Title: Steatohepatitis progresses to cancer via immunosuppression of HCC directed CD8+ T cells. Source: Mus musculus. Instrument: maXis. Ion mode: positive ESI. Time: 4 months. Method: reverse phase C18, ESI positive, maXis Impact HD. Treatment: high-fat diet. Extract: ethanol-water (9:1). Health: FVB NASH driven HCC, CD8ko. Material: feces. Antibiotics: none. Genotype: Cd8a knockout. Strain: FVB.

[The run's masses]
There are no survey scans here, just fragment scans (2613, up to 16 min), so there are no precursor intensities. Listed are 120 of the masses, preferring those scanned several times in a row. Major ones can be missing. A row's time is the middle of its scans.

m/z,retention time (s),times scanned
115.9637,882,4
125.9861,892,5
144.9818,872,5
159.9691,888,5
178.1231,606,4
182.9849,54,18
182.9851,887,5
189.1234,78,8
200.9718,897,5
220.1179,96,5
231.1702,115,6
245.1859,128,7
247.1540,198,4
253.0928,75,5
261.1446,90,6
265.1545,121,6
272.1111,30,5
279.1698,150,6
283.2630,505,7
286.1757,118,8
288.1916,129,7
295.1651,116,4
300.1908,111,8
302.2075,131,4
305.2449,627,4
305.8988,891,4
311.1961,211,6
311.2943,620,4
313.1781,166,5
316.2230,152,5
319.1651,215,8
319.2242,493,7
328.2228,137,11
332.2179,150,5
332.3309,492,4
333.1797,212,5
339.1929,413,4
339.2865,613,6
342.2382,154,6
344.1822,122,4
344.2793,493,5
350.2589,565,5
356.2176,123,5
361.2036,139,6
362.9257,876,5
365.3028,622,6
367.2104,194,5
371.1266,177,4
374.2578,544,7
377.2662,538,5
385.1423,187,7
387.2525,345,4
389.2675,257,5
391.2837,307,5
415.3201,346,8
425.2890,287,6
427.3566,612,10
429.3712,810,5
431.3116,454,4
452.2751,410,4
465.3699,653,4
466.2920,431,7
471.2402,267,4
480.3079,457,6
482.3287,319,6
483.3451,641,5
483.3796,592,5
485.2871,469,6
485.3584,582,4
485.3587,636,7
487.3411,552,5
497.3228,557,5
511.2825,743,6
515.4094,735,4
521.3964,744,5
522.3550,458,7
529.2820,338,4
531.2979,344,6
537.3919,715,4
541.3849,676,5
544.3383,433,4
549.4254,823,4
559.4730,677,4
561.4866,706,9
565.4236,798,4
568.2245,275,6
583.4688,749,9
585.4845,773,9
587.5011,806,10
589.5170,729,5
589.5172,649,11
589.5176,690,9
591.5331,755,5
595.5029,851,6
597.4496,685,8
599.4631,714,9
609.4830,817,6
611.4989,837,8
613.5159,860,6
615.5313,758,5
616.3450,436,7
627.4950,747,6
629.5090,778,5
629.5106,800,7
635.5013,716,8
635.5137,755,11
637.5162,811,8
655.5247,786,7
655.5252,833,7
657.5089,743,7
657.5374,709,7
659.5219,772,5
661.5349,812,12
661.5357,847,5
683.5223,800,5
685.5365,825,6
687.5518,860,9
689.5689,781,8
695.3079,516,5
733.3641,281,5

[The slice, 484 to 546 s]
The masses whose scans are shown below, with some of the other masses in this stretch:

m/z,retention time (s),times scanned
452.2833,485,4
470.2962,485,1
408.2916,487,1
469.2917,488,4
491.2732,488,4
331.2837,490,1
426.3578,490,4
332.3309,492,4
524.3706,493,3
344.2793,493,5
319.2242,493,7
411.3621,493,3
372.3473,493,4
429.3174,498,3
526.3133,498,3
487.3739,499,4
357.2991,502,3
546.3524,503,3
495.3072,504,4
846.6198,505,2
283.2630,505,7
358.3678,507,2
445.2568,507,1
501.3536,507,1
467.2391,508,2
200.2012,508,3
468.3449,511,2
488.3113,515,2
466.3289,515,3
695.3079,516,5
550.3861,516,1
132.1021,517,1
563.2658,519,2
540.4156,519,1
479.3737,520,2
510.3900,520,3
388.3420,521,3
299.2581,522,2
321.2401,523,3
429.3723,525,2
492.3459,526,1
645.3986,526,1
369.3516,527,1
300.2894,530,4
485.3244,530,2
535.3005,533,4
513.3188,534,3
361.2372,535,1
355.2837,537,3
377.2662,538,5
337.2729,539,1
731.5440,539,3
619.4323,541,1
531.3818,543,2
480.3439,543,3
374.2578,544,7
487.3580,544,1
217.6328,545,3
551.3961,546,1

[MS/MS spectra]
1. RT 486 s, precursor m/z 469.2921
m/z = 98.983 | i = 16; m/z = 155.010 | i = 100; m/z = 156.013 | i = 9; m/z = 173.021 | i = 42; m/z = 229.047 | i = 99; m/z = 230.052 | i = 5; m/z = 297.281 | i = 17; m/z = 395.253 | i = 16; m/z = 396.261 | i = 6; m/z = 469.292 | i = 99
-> A weak lead: LPG O-16:1, C22H45O8P, [M+H]+. A better scan would help confirm this. Estimated probability 0.56.

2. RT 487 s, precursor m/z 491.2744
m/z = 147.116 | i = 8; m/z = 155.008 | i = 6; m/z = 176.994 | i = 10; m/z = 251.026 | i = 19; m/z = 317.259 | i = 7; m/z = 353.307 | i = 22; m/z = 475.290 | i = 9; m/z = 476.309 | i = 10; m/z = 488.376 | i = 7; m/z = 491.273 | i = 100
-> Appears at about the same time as scan 1, and together they fit one molecule, C22H45O8P, as [M+H]+ there and [M+Na]+ here. That would make the ion C22H45NaO8P+.

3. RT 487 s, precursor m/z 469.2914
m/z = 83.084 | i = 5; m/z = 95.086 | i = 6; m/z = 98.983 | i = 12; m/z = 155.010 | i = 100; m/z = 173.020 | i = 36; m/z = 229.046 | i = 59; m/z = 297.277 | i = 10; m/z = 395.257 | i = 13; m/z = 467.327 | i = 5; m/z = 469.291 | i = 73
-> A weak lead: LPG O-16:1, C22H45O8P, [M+H]+. A better scan would help confirm this. Estimated probability 0.53.

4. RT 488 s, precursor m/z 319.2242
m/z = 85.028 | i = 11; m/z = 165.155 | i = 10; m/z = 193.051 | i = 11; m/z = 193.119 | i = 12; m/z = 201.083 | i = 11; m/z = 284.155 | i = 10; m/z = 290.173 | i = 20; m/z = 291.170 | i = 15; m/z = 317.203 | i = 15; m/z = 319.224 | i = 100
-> Ion formula C18H32NaO3+; adduct and structure open. Another ion of the same compound would help confirm this.

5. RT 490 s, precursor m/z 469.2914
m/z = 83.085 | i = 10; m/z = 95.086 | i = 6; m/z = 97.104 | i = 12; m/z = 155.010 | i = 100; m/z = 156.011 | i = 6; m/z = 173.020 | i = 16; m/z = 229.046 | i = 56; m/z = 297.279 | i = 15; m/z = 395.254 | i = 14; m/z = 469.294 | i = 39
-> A weak lead: LPG O-16:1, C22H45O8P, [M+H]+. A better scan would help confirm this. Estimated probability 0.64.

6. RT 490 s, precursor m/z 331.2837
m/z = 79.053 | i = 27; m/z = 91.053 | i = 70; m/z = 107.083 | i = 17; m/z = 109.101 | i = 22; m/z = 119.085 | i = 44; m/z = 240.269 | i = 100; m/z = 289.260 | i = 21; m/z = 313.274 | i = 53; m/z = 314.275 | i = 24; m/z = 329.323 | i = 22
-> Assigned ions: 313.274 C19H37O3+, 119.085 C9H11+, 109.101 C8H13+. Best ion formula, uncertain: C19H39O4+. Much of the strong signal is not assigned to this ion.

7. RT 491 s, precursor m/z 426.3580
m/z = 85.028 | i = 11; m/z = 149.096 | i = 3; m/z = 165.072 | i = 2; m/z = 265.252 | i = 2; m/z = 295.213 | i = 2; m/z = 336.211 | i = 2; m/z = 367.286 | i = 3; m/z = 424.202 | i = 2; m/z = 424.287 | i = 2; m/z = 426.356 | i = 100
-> Ion formula C25H48NO4+; adduct and structure open. A better scan would help confirm this.

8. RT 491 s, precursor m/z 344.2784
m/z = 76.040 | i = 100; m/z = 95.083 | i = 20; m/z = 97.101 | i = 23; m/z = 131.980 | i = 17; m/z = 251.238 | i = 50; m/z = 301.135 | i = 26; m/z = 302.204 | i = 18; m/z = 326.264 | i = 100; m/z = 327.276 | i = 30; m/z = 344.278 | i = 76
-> Fragments: 251.238 C17H31O+, 97.101 C7H13+, 76.040 C2H6NO2+. Ion formula C19H38NO4+; adduct and structure open.

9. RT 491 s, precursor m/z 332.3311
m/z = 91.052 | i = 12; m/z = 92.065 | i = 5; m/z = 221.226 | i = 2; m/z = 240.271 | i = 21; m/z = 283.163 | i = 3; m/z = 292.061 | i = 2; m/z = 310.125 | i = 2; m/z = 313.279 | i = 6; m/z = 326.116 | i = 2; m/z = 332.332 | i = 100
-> Ion formula C23H42N+; adduct and structure open.

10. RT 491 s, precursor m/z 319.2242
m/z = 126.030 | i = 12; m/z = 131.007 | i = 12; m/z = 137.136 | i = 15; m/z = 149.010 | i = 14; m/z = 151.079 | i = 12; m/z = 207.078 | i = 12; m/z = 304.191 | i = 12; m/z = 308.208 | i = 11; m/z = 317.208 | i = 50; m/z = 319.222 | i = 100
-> Not annotated.

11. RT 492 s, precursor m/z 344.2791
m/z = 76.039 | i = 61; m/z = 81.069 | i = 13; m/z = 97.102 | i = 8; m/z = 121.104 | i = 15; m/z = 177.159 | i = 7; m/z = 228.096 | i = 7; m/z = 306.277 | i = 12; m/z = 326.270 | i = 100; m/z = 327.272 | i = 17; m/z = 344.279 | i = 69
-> Assigned product ions: 81.069 C6H9+, 76.039 C2H6NO2+. Ion formula C19H38NO4+; adduct and structure open.

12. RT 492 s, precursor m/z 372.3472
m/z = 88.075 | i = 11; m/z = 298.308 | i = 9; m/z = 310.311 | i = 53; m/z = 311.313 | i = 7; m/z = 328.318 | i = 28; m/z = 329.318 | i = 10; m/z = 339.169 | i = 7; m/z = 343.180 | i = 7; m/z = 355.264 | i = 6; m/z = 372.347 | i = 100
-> Assigned ions: 310.311 C20H40NO+, 88.075 C4H10NO+. Ion formula C22H46NO3+; adduct and structure open.

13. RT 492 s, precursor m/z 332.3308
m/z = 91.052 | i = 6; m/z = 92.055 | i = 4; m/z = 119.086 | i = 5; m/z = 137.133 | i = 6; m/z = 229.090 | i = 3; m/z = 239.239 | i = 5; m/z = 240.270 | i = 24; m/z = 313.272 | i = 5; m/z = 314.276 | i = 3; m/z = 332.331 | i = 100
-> Fragments: 137.133 C10H17+, 119.086 C9H11+. Ion formula C23H42N+; adduct and structure open.

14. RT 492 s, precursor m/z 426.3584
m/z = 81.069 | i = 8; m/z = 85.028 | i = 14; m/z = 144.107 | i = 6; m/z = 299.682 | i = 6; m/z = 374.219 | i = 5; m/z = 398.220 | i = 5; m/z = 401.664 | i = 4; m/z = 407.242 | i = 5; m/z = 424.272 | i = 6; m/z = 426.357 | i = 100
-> Ion formula C25H48NO4+; adduct and structure open. A better scan would help confirm this.

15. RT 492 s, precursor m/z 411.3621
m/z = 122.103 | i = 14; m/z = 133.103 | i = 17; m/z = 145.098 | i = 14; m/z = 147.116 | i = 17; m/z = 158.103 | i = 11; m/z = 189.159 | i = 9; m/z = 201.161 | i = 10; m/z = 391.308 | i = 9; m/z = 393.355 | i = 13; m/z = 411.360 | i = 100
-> Best ion formula, uncertain: C29H47O+.

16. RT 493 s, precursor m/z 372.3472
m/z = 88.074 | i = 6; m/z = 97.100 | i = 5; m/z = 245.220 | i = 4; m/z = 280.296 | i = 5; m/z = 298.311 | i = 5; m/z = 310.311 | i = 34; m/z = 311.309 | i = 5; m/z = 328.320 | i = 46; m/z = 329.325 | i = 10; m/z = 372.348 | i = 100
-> Ion formula C22H46NO3+; adduct and structure open. A better scan would help confirm this. Estimated probability 0.96.

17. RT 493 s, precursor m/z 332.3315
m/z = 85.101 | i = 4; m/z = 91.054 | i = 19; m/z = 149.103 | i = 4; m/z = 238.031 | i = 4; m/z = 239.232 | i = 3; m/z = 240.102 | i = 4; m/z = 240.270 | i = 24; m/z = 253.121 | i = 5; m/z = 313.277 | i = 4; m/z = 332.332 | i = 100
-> Best ion formula, uncertain: C23H42N+.

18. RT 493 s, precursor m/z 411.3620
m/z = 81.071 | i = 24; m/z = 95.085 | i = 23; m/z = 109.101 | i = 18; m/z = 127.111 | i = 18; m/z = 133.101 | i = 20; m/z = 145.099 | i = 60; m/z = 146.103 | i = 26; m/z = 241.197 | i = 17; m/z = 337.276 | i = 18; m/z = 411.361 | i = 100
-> Best ion formula, uncertain: C29H47O+. A better scan would help confirm this. Much of the strong signal is not assigned to this ion.

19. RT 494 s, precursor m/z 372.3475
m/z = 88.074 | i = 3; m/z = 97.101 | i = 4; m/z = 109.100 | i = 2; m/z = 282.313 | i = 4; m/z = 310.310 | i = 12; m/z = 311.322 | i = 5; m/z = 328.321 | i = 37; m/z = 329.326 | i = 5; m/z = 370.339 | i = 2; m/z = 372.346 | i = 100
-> Peaks explained: 328.321 C20H42NO2+, 310.310 C20H40NO+, 97.101 C7H13+. Likely formula C22H45NO3 ([M+H]+, ion C22H46NO3+). Estimated probability 0.75.

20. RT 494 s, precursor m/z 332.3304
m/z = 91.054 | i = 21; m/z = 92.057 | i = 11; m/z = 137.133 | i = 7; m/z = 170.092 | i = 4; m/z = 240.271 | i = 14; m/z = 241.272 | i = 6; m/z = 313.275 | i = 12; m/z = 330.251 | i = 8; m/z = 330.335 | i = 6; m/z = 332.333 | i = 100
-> [M]+ of C23H42N; a weak lead is Benzyl-dimethyl-tetradecylammonium, CCCCCCCCCCCCCC[N+](C)(C)Cc1ccccc1 or something close to it.

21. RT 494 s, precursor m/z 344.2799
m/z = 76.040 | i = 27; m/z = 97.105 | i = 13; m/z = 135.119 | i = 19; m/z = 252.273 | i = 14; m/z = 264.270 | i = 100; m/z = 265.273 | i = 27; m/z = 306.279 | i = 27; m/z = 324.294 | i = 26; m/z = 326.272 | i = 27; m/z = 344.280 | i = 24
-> Peaks explained: 264.270 C18H34N+, 76.040 C2H6NO2+. Ion formula C19H38NO4+; adduct and structure open.

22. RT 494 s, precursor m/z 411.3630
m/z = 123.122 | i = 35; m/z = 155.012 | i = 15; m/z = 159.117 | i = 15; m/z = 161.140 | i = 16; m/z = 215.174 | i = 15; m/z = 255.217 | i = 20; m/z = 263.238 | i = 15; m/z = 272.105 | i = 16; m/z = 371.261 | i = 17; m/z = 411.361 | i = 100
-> Best ion formula, uncertain: C29H47O+. A better scan would help confirm this. Much of the strong signal is not assigned to this ion.

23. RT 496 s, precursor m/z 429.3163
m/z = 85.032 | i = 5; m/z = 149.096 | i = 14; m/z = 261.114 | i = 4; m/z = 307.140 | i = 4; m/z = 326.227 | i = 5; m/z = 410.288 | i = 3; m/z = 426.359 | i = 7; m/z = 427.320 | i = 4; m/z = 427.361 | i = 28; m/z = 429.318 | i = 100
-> By mass alone: 149.096 C10H13O+.

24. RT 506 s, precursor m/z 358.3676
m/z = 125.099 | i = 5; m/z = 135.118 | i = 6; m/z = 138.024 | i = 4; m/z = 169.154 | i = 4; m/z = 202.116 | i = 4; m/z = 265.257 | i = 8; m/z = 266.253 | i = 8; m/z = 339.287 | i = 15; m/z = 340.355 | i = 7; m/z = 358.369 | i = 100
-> Best ion formula, uncertain: C22H48NO2+.

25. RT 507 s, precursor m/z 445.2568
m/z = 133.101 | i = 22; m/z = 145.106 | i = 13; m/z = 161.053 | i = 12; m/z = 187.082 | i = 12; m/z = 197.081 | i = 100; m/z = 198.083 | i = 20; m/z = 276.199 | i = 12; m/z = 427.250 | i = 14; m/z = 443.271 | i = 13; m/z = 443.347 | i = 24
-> By mass alone: 133.101 C10H13+.

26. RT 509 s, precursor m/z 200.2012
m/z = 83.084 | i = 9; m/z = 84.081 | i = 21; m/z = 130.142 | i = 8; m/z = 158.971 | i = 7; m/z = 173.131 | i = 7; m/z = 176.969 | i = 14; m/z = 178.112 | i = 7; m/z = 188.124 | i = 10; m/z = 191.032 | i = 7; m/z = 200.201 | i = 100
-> Best ion formula, uncertain: C12H26NO+. A better scan would help confirm this.

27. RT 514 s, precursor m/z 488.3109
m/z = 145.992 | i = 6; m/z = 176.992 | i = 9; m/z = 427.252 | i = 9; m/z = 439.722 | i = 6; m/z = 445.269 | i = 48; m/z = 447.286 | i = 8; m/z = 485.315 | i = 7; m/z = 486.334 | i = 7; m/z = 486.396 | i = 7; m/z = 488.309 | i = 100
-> Assigned product ions: 445.269 C21H43NaO6P+, 176.992 C3H7NaO5P+. A weak lead: LPE O-18:1, C23H48NO6P, [M+Na]+. Estimated probability 0.58.

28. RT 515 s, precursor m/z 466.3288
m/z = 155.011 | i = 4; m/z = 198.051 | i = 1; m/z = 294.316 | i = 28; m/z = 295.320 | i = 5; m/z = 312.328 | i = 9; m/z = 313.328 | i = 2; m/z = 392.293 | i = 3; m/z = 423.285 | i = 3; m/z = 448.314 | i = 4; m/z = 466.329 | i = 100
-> Appears at about the same time as scan 27, and together they fit one molecule, C23H48NO6P, as [M+Na]+ there and [M+H]+ here. Fragments: 392.293 C20H43NO4P+, 294.316 C20H40N+, 155.011 C3H8O5P+. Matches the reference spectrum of LPE O-18:1: C23H48NO6P, ion [M+H]+. Belongs to ether lysophosphatidylethanolamine.

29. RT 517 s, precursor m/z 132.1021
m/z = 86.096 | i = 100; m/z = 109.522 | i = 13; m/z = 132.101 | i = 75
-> Likely formula C6H13NO2 ([M+H]+, ion C6H14NO2+). Estimated probability 0.86. Class: Carboxylic acids and derivatives. A better scan would help confirm this.
Chance of each structure for C6H13NO2 [M+H]+:
Leucine, CC(C)CC(N)C(=O)O: 45%
Isoleucine, CCC(C)C(N)C(=O)O: 7%
none of these: 48%

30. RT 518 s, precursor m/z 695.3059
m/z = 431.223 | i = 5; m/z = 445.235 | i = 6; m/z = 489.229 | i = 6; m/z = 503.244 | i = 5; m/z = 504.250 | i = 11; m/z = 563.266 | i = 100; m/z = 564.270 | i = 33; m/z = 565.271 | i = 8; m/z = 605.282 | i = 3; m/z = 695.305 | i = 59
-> Peaks explained: 504.250 C29H34N3O5+, 489.229 C31H29N4O2+. [M+H]+ of C39H42N4O8; a weak lead is C=Cc1c(C)c2cc3[nH]c(cc4nc(cc5nc(cc1[nH]2)C(C)=C5CCC(=O)OC1OC(CO)C(O)C1O)C(CCC(=O)O)=C4C)c(C)c3C=C or something close to it. Estimated probability 0.51.
Chance of each structure for C39H42N4O8 [M+H]+:
C=Cc1c(C)c2cc3[nH]c(cc4nc(cc5nc(cc1[nH]2)C(C)=C5CCC(=O)OC1OC(CO)C(O)C1O)C(CCC(=O)O)=C4C)c(C)c3C=C: 41%
C=CC1=C(C)C2=CC3=NC(=CC4=NC(=CC5=NC(=CC1=N2)C(C)=C5CC)C(C)=C4CCC(=O)O)C(CCC(=O)OC1OCC(O)C(O)C1O)=C3C (in silico): 3%
none of these: 56%

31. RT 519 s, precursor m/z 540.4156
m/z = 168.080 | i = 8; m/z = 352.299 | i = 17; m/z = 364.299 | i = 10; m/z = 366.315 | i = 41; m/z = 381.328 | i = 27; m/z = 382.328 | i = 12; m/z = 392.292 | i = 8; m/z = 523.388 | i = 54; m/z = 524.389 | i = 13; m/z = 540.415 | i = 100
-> Assigned product ions: 523.388 C33H51N2O3+, 381.328 C26H41N2+, 366.315 C26H40N+, 352.299 C25H38N+. Likely formula C33H53N3O3 ([M+H]+, ion C33H54N3O3+). Estimated probability 0.74.

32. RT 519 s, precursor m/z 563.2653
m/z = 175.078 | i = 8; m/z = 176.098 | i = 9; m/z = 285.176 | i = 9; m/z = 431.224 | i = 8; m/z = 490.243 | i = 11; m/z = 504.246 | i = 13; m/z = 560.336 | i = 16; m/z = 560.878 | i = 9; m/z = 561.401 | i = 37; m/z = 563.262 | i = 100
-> Losses from the precursor: C5H8O4 to 431.224.

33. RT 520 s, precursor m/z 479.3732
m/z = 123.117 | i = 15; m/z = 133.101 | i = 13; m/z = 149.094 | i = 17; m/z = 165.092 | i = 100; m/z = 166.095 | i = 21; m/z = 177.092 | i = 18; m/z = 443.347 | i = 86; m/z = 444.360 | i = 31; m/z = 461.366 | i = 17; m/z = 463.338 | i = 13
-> Assigned ions: 165.092 C10H13O2+, 133.101 C10H13+, 123.117 C9H15+. Ion formula C29H51O5+; adduct and structure open.

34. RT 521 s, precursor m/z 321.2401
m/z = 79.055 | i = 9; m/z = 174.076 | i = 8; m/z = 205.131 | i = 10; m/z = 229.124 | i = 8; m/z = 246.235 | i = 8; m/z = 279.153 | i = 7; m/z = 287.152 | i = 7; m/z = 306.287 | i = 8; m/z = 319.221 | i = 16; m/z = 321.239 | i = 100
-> Ion formula C18H34NaO3+; adduct and structure open. Another ion of the same compound would help confirm this.

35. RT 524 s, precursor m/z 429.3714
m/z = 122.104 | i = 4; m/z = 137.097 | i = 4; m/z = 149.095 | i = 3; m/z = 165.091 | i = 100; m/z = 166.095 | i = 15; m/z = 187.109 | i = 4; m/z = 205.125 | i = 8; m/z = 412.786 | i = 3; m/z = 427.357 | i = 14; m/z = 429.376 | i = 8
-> Ion formula C29H49O2+; adduct and structure open. A better scan would help confirm this. Estimated probability 0.92.

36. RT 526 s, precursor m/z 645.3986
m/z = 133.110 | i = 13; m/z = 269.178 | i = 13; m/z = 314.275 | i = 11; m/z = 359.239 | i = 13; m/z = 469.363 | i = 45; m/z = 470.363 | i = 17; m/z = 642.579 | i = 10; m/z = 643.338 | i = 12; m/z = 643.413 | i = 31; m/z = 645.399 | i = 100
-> Best ion formula, uncertain: C35H58NaO9+. A better scan would help confirm this.

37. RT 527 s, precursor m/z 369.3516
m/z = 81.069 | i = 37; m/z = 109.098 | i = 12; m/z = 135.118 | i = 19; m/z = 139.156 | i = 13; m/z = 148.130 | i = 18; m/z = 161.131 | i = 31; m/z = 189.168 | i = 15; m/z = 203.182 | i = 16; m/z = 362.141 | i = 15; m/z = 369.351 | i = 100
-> Best ion formula, uncertain: C27H45+. A better scan would help confirm this.

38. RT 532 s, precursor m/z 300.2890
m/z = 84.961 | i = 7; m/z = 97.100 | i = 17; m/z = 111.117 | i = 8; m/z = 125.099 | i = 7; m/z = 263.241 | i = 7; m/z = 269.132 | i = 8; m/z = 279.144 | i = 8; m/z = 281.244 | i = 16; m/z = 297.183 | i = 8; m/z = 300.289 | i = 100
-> Best ion formula, uncertain: C18H38NO2+.

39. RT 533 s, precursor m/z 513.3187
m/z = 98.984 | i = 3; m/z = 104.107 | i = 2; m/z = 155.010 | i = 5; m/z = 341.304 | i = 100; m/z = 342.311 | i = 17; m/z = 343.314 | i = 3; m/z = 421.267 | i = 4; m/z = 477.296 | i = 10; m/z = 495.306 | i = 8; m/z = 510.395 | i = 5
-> Probably LPG 18:0, C24H49O9P, as [M+H]+. Estimated probability 0.75.

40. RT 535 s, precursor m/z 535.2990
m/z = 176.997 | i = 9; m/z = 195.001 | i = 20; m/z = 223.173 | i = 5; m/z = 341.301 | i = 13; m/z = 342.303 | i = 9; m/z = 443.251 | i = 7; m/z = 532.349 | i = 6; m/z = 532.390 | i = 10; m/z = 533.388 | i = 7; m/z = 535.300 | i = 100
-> Comes out with scan 39, and together they fit one molecule, C24H49O9P, as [M+H]+ there and [M+Na]+ here. That would make the ion C24H49NaO9P+.

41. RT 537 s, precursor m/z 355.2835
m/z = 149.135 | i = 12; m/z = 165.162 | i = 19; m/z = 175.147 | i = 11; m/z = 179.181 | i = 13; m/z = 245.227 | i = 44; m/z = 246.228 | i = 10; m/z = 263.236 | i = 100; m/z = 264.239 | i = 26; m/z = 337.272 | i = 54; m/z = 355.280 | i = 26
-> Probably MG 18:2, C21H38O4, as [M+H]+. A better scan would help confirm this. Estimated probability 0.88.

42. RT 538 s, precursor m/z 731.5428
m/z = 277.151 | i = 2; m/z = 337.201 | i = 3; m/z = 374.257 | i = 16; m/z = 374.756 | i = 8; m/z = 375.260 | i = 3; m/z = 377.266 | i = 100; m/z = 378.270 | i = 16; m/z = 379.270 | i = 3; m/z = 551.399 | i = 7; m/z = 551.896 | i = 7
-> Appears at about the same time as scan 41, and together they fit one molecule, C21H38O4, as [M+H]+ there and [2M+Na]+ here. That would make the ion C42H76NaO8+.

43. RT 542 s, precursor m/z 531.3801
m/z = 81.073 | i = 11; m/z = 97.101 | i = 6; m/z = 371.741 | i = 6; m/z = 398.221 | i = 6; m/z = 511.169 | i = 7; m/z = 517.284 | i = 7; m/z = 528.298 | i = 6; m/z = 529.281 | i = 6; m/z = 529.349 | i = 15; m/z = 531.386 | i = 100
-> By mass alone: 97.101 C7H13+.

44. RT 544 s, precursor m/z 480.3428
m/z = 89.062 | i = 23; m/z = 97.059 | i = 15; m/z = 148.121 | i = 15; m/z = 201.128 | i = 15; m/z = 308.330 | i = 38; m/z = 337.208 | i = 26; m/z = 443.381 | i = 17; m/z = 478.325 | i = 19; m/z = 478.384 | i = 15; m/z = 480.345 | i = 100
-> Best ion formula, uncertain: C24H51NO6P+. A better scan would help confirm this.

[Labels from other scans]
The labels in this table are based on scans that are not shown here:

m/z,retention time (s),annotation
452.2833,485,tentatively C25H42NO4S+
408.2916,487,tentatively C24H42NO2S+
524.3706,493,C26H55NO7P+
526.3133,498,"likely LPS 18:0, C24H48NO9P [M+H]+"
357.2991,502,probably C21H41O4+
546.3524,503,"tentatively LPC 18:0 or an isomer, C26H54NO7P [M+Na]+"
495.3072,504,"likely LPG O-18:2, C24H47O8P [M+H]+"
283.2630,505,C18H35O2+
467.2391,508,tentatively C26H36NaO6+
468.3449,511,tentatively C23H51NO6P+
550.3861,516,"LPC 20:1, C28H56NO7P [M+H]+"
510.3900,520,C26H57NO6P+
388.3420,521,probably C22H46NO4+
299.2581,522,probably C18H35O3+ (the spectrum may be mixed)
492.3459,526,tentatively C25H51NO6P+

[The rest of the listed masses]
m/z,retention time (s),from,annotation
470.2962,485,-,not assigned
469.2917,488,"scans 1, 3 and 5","tentatively LPG O-16:1, C22H45O8P [M+H]+"
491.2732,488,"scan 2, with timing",probably [M+Na]+ of the molecule that gives 469.2917 (tentatively LPG O-16:1)
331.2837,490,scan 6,tentatively C19H39O4+ (the spectrum may be mixed)
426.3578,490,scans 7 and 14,probably C25H48NO4+
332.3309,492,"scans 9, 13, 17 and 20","tentatively Benzyl-dimethyl-tetradecylammonium or an isomer, C23H42N [M]+, usually a lab contaminant"
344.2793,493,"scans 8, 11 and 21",probably C19H38NO4+
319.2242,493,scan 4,probably C18H32NaO3+
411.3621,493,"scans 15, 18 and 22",tentatively C29H47O+
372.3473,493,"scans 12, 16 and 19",probably C22H45NO3 [M+H]+
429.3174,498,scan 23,not assigned
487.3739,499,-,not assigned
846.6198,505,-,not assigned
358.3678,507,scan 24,tentatively C22H48NO2+
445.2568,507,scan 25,not assigned
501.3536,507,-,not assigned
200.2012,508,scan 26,tentatively C12H26NO+
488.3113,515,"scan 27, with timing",probably [M+Na]+ of the molecule that gives 466.3289 (putatively LPE O-18:1)
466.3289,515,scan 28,"putatively LPE O-18:1, C23H48NO6P [M+H]+"
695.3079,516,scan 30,"tentatively C=Cc1c(C)c2cc3[nH]c(cc4nc(cc5nc(cc1[nH]2)C(C)=C5CCC(=O)OC1OC(CO)C(O)C1O)C(CCC(=O)O)=C4C)c(C)c3C=C or an isomer, C39H42N4O8 [M+H]+"
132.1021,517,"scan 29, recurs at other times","probably C6H13NO2 [M+H]+ (perhaps background, or a peak's tail)"
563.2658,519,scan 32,not assigned
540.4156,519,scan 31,probably C33H53N3O3 [M+H]+
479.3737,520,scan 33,probably C29H51O5+
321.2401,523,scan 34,probably C18H34NaO3+
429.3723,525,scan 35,probably C29H49O2+
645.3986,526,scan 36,tentatively C35H58NaO9+
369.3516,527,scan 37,tentatively C27H45+
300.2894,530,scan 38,tentatively C18H38NO2+
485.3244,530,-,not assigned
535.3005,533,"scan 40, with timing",probably [M+Na]+ of the molecule that gives 513.3188 (likely LPG 18:0)
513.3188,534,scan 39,"likely LPG 18:0, C24H49O9P [M+H]+"
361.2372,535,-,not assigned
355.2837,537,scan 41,"likely MG 18:2, C21H38O4 [M+H]+"
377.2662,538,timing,probably [M+Na]+ of the molecule that gives 355.2837 (likely MG 18:2)
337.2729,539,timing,probably [M+H-H2O]+ of the molecule that gives 355.2837 (likely MG 18:2)
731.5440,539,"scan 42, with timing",probably [2M+Na]+ of the molecule that gives 355.2837 (likely MG 18:2)
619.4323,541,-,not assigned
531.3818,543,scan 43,not assigned
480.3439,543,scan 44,tentatively C24H51NO6P+
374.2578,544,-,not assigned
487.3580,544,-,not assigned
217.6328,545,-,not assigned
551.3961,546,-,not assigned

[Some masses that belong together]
- At 488 s, 2 masses probably come from one molecule, tentatively LPG O-16:1 (C22H45O8P): 469.2917 [M+H]+ and 491.2732 [M+Na]+.
- At 515 s, 2 masses probably come from one molecule, putatively LPE O-18:1 (C23H48NO6P): 466.3289 [M+H]+ and 488.3113 [M+Na]+.
- At 534 s, 2 masses probably come from one molecule, likely LPG 18:0 (C24H49O9P): 513.3188 [M+H]+ and 535.3005 [M+Na]+.
- At 537 s, 4 masses probably come from one molecule, likely MG 18:2 (C21H38O4): 355.2837 [M+H]+, 377.2662 [M+Na]+, 337.2729 [M+H-H2O]+ and 731.5440 [2M+Na]+.